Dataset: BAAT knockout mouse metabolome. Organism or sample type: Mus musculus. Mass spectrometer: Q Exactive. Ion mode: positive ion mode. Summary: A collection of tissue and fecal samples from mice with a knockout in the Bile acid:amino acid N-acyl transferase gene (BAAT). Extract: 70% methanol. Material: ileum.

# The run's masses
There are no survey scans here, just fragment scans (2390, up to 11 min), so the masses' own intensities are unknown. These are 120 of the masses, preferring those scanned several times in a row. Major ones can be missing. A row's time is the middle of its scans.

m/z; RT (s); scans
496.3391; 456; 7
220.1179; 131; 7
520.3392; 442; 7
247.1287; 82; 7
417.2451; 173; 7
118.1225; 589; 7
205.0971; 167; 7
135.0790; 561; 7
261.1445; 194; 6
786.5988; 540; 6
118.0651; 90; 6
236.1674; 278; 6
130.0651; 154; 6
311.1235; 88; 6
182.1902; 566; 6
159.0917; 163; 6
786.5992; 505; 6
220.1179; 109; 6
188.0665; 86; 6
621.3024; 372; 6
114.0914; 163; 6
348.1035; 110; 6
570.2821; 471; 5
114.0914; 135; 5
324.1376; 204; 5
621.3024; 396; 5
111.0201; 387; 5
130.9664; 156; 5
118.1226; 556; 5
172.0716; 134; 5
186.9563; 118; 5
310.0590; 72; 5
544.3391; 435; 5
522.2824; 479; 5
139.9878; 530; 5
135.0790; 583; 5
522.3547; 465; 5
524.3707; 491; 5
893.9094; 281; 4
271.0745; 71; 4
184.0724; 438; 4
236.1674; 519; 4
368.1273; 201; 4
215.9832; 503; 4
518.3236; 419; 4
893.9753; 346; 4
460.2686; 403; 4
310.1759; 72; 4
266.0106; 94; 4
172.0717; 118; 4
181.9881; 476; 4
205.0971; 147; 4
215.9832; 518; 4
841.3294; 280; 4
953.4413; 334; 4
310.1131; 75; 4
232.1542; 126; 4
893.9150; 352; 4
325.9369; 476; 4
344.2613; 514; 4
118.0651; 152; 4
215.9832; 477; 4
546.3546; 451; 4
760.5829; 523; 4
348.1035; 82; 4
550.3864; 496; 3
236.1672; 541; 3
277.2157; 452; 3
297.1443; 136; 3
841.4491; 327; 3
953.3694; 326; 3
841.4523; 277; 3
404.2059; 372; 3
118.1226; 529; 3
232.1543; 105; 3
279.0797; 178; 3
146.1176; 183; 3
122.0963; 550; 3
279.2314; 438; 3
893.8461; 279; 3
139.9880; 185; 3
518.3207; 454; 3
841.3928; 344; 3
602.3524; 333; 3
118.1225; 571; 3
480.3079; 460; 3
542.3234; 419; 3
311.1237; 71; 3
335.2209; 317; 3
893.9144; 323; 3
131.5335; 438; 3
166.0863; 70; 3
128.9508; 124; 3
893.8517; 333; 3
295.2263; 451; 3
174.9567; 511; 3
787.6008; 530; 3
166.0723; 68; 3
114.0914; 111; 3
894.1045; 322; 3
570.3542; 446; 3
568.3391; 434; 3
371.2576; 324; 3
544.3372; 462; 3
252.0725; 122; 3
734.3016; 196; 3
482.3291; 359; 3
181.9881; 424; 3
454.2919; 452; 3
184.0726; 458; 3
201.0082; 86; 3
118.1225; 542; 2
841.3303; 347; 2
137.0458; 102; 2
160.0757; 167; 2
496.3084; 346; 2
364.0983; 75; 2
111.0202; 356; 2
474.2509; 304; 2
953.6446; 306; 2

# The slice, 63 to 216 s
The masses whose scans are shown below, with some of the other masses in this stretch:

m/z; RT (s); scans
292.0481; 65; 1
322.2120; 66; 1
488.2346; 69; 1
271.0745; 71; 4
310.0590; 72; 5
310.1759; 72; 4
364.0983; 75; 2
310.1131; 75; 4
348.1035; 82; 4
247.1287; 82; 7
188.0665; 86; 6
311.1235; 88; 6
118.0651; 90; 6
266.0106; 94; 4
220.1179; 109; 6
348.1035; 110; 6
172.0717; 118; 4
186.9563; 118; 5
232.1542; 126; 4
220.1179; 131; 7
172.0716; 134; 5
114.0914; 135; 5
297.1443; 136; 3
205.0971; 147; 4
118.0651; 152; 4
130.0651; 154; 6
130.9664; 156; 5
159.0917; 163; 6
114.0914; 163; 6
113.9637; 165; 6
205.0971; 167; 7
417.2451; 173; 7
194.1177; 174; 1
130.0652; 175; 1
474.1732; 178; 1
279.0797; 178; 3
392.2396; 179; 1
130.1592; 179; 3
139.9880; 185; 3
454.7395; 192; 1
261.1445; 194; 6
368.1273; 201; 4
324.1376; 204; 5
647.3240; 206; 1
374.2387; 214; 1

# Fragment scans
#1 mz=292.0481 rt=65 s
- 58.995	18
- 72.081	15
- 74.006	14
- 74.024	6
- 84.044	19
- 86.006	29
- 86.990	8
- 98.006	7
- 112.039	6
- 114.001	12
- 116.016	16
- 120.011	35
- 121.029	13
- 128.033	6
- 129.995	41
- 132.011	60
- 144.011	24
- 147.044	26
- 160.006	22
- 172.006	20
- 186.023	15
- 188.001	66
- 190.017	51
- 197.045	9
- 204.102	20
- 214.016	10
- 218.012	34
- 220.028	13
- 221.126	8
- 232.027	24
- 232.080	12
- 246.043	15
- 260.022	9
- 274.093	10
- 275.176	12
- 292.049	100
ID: Ion formula probably C10H14NO7S+.
Assigned peaks: 292.049 = precursor; 260.022 = C9H10NO6S+; 246.043 = C9H12NO5S+; 232.027 = C8H10NO5S+; 220.028 = C7H10NO5S+; 218.012 = C7H8NO5S+; 197.045 = C9H9O5+; 190.017 = C6H8NO4S+; 188.001 = C6H6NO4S+; 186.023 = C7H8NO3S+; 172.006 = C6H6NO3S+; 160.006 = C5H6NO3S+; 147.044 = C9H7O2+; 144.011 = C5H6NO2S+; 132.011 = C4H6NO2S+; 129.995 = C4H4NO2S+; 128.033 = C5H6NO3+; 121.029 = C7H5O2+; 120.011 = C3H6NO2S+; 116.016 = C4H6NOS+; 114.001 = C4H4NOS+; 112.039 = C5H6NO2+; 98.006 = C4H4NS+; 86.990 = C3H3OS+; 86.006 = C3H4NS+; 84.044 = C4H6NO+; 74.024 = C2H4NO2+; 74.006 = C2H4NS+; 72.081 = C4H10N+; 58.995 = C2H3S+

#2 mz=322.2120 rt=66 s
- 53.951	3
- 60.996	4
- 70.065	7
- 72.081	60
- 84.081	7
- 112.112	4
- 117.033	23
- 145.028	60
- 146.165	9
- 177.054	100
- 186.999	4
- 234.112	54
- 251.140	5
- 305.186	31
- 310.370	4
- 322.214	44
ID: Likely formula C17H27N3O3 ([M+H]+, ion C17H28N3O3+).
Chance of each structure for C17H27N3O3 [M+H]+: 0.18 COc1cc(C=CC(=O)NCCCNCCCCN)ccc1O (in silico); 0.16 COc1cc(C=CC(=O)NCCCCNCCCN)ccc1O; 0.66 none of these
Assigned peaks: 322.214 = precursor; 305.186 = C17H25N2O3+; 251.140 = C13H19N2O3+; 234.112 = C13H16NO3+; 177.054 = C10H9O3+; 146.165 = C7H20N3+; 145.028 = C9H5O2+; 117.033 = C8H5O+; 112.112 = C7H14N+; 84.081 = C5H10N+; 72.081 = C4H10N+; 70.065 = C4H8N+

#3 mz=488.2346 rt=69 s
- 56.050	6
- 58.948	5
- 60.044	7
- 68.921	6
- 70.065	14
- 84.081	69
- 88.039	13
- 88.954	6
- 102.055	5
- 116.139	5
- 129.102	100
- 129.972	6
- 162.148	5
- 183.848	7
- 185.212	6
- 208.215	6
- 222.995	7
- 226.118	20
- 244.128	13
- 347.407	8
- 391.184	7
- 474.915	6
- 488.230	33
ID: Likely Ac-SDKP, CC(=O)NC(CO)C(=O)NC(CC(=O)O)C(=O)NC(CCCCN)C(=O)N1CCCC1C(=O)O or a close isomer (C20H33N5O9, [M+H]+). Class: Polypeptides.
Assigned peaks: 488.230 = precursor; 244.128 = C10H18N3O4+; 226.118 = C10H16N3O3+; 162.148 = C8H20NO2+; 129.102 = C6H13N2O+; 102.055 = C4H8NO2+; 88.039 = C3H6NO2+; 84.081 = C5H10N+; 70.065 = C4H8N+; 60.044 = C2H6NO+; 56.050 = C3H6N+

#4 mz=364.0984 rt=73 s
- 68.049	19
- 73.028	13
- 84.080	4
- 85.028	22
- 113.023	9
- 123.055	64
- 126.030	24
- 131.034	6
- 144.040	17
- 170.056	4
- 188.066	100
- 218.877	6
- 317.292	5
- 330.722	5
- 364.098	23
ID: Likely formula C12H17N3O10 ([M+H]+, ion C12H18N3O10+). Class: Organooxygen compounds.
Chance of each structure for C12H17N3O10 [M+H]+: 0.47 O=C(O)C1OC(OCCn2c([N+](=O)[O-])cnc2CO)C(O)C(O)C1O; 0.07 O=C(O)C1OC(OCc2ncc([N+](=O)[O-])n2CCO)C(O)C(O)C1O (in silico); 0.46 none of these
Assigned peaks: 364.098 = precursor; 188.066 = C6H10N3O4+; 170.056 = C6H8N3O3+; 144.040 = C4H6N3O3+; 131.034 = C5H7O4+; 126.030 = C4H4N3O2+; 123.055 = C6H7N2O+; 113.023 = C5H5O3+; 85.028 = C4H5O2+; 84.080 = C5H10N+; 73.028 = C3H5O2+; 68.049 = C4H6N+

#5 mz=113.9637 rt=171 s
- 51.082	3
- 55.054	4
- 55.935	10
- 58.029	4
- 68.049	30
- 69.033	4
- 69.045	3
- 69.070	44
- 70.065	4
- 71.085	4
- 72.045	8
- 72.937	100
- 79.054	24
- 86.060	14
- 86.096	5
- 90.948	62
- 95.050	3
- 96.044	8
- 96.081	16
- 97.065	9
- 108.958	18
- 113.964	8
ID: Likely iron adduct ion: FeC2H4NO+.

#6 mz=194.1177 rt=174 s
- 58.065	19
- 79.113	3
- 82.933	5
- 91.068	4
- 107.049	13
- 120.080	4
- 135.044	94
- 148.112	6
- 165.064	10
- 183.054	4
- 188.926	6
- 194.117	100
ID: [M]+ of C11H16NO2; best candidate, uncertain: (4-carboxyphenyl)methyl-trimethylazanium, C[N+](C)(C)Cc1ccc(C(=O)O)cc1.
Chance of each structure for C11H16NO2 [M]+: 0.55 (4-carboxyphenyl)methyl-trimethylazanium, C[N+](C)(C)Cc1ccc(C(=O)O)cc1; 0.06 (3-carboxyphenyl)methyl-trimethylazanium, C[N+](C)(C)Cc1cccc(C(=O)O)c1; 0.39 none of these
Assigned peaks: 194.117 = precursor; 148.112 = C10H14N+; 135.044 = C8H7O2+; 120.080 = C8H10N+; 107.049 = C7H7O+; 58.065 = C3H8N+

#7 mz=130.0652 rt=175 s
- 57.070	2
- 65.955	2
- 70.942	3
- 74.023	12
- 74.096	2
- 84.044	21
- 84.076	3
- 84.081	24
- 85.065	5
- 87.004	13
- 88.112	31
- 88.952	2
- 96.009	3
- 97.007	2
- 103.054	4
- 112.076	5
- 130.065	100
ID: Ion formula probably C9H8N+. This spectrum alone may not be enough to confirm it.

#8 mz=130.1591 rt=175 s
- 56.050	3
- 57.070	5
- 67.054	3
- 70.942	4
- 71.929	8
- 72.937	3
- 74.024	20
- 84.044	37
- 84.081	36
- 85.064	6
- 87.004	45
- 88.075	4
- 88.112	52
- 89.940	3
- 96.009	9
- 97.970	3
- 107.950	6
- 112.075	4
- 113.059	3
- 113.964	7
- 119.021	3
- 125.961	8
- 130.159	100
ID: Ion formula probably C8H20N+.

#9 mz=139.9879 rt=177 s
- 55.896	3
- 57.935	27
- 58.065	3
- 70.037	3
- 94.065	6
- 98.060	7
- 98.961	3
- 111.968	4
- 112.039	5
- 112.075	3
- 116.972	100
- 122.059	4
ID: Reads as inorganic or metal-containing ion. A better scan would help confirm this.

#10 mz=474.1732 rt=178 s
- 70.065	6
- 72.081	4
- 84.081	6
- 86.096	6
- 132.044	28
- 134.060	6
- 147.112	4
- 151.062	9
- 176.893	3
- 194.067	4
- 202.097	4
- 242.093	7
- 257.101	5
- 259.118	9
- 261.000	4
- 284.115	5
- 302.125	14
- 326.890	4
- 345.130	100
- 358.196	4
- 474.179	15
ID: [M+H]+ of C20H23N7O7, probably Folinic acid, Nc1nc(=O)c2c([nH]1)NCC(CNc1ccc(C(=O)NC(CCC(=O)O)C(=O)O)cc1)N2C=O.
Chance of each structure for C20H23N7O7 [M+H]+: 0.71 Folinic acid, Nc1nc(=O)c2c([nH]1)NCC(CNc1ccc(C(=O)NC(CCC(=O)O)C(=O)O)cc1)N2C=O; 0.29 none of these
Assigned peaks: 345.130 = C15H17N6O4+; 302.125 = C14H16N5O3+; 284.115 = C14H14N5O2+; 242.093 = C13H12N3O2+; 202.097 = C11H12N3O+; 151.062 = C6H7N4O+; 134.060 = C8H8NO+; 132.044 = C8H6NO+; 86.096 = C5H12N+; 84.081 = C5H10N+; 72.081 = C4H10N+; 70.065 = C4H8N+

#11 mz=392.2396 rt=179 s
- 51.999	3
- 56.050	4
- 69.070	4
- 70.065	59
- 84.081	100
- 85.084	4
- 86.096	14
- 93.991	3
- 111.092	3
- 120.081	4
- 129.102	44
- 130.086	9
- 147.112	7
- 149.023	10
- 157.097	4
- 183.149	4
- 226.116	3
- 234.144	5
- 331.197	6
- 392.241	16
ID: Likely formula C17H34N4O4S ([M+H]+, ion C17H35N4O4S+). The selected precursor is its M+1 isotope peak.

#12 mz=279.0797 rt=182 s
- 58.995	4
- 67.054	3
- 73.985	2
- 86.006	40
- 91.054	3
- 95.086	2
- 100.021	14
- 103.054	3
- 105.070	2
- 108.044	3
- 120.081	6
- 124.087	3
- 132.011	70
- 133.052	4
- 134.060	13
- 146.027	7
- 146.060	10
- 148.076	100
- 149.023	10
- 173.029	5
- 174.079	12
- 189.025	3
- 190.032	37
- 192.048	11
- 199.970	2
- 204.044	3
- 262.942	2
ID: [M+H]+ of C13H14N2O3S, probably O=C(O)C1CSC(Cc2c[nH]c3ccc(O)cc23)N1. Class: Carboxylic acids and derivatives.
Chance of each structure for C13H14N2O3S [M+H]+: 0.71 O=C(O)C1CSC(Cc2c[nH]c3ccc(O)cc23)N1; 0.29 none of these
Assigned peaks: 192.048 = C10H10NOS+; 190.032 = C10H8NOS+; 174.079 = C10H10N2O+•; 149.023 = C8H5O3+; 148.076 = C9H10NO+ (piece *Cc1c[nH]c2ccc(O)cc12); 146.060 = C9H8NO+ (piece *Cc1c[nH]c2ccc(O)cc12); 146.027 = C5H8NO2S+ (piece *CC1NC(C(=O)O)CS1); 134.060 = C8H8NO+ (piece *c1c[nH]c2ccc(O)cc12); 132.011 = C4H6NO2S+ (piece *C1NC(C(=O)O)CS1); 120.081 = C8H10N+; 100.021 = C4H6NS+; 86.006 = C3H4NS+; 58.995 = C2H3S+

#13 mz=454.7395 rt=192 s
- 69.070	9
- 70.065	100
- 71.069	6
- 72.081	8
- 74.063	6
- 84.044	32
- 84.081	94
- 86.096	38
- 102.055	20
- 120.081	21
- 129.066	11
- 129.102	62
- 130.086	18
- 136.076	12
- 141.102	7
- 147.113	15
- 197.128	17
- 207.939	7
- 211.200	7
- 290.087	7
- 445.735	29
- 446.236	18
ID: Fragments with one fitting formula: 147.113 C6H15N2O2+, 141.102 C7H13N2O+, 136.076 C8H10NO+, 130.086 C6H12NO2+, 129.102 C6H13N2O+, 129.066 C5H9N2O2+, 120.081 C8H10N+, 102.055 C4H8NO2+, 86.096 C5H12N+, 84.081 C5H10N+, 84.044 C4H6NO+, 72.081 C4H10N+, 70.065 C4H8N+, 69.070 C5H9+. Possible markers: 120.081 (phenylalanine immonium), 86.096 (leucine or isoleucine immonium), 84.081 (lysine or pipecolate immonium). No formula scored well. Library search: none.

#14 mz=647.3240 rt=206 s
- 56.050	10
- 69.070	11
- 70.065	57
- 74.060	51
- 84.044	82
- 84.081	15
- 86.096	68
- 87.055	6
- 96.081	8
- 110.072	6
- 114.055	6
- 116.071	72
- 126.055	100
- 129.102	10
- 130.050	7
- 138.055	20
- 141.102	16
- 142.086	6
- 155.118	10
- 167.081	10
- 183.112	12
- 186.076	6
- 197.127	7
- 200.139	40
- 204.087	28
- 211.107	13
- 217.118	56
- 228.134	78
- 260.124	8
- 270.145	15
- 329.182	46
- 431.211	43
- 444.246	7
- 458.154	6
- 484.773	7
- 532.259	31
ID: Likely formula C27H46N6O12 ([M+H]+, ion C27H47N6O12+).
Assigned peaks: 532.259 = C22H38N5O10+; 329.182 = C14H25N4O5+; 270.145 = C12H20N3O4+; 260.124 = C10H18N3O5+; 228.134 = C10H18N3O3+; 217.118 = C9H17N2O4+; 211.107 = C10H15N2O3+; 200.139 = C9H18N3O2+; 183.112 = C9H15N2O2+; 167.081 = C8H11N2O2+; 155.118 = C8H15N2O+; 142.086 = C7H12NO2+; 141.102 = C7H13N2O+; 138.055 = C7H8NO2+; 130.050 = C5H8NO3+; 129.102 = C6H13N2O+; 126.055 = C6H8NO2+; 116.071 = C5H10NO2+; 114.055 = C5H8NO2+; 110.072 = C5H8N3+; 96.081 = C6H10N+; 87.055 = C3H7N2O+; 86.096 = C5H12N+; 84.081 = C5H10N+; 84.044 = C4H6NO+; 74.060 = C3H8NO+; 70.065 = C4H8N+; 69.070 = C5H9+; 56.050 = C3H6N+

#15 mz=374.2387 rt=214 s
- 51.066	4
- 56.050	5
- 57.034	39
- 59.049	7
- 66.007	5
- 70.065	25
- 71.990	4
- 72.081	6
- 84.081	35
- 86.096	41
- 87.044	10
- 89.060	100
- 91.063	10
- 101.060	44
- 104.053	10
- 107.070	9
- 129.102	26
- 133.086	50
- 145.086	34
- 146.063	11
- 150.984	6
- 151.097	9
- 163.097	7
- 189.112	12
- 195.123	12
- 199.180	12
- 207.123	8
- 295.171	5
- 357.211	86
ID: Composition C15H36NO9+; not identified further.
Assigned peaks: 357.211 = C15H33O9+; 195.123 = C8H19O5+; 189.112 = C9H17O4+; 163.097 = C7H15O4+; 151.097 = C6H15O4+; 145.086 = C7H13O3+; 133.086 = C6H13O3+; 107.070 = C4H11O3+; 101.060 = C5H9O2+; 89.060 = C4H9O2+; 87.044 = C4H7O2+; 59.049 = C3H7O+; 57.034 = C3H5O+

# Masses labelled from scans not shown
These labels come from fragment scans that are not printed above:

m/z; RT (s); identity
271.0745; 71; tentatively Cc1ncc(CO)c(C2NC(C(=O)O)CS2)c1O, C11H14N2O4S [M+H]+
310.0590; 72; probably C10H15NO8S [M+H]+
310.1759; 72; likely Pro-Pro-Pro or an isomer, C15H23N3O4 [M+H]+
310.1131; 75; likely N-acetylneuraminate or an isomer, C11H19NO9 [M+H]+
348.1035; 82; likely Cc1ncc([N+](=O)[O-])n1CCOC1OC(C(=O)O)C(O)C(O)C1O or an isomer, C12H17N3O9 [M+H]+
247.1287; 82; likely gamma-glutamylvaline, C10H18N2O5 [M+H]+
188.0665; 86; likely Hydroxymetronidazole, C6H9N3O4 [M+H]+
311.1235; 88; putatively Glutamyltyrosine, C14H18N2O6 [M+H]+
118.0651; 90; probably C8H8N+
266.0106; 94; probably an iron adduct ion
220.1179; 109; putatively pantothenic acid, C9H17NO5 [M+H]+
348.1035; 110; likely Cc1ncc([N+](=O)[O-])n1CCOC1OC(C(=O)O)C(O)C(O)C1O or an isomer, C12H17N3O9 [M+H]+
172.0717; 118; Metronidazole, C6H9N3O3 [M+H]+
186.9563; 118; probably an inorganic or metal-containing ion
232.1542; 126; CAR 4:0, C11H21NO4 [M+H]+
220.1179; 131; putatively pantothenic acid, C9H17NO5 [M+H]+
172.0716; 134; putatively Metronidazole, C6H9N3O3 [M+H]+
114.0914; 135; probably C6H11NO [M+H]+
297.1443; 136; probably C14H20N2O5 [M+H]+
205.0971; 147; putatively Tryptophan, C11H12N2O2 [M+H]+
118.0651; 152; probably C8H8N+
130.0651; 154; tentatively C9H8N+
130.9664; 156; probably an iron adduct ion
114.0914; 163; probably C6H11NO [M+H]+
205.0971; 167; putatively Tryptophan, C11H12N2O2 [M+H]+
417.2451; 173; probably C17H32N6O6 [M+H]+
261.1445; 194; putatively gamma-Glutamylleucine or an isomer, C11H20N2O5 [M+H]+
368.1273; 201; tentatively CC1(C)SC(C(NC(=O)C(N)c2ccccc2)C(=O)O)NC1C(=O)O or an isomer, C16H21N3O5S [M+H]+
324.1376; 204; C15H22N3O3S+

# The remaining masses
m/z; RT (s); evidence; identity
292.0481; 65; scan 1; tentatively C10H14NO7S+
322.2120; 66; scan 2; probably C17H27N3O3 [M+H]+
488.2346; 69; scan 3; likely Ac-SDKP or an isomer, C20H33N5O9 [M+H]+
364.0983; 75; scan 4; probably C12H17N3O10 [M+H]+
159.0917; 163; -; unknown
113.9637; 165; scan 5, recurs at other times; probably an iron adduct ion (perhaps background, or a peak's tail)
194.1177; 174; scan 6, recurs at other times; tentatively (4-carboxyphenyl)methyl-trimethylazanium, C11H16NO2 [M]+, usually a lab contaminant (perhaps background, or a peak's tail)
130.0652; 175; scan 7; tentatively C9H8N+
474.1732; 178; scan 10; likely Folinic acid, C20H23N7O7 [M+H]+
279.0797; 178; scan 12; likely O=C(O)C1CSC(Cc2c[nH]c3ccc(O)cc23)N1, C13H14N2O3S [M+H]+
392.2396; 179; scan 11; perhaps an isotope peak of C17H35N4O4S+
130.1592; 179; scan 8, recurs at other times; tentatively C8H20N+ (perhaps background, or a peak's tail)
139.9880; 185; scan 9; probably an inorganic or metal-containing ion
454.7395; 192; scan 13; unknown
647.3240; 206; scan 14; probably C27H46N6O12 [M+H]+
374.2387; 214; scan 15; C15H36NO9+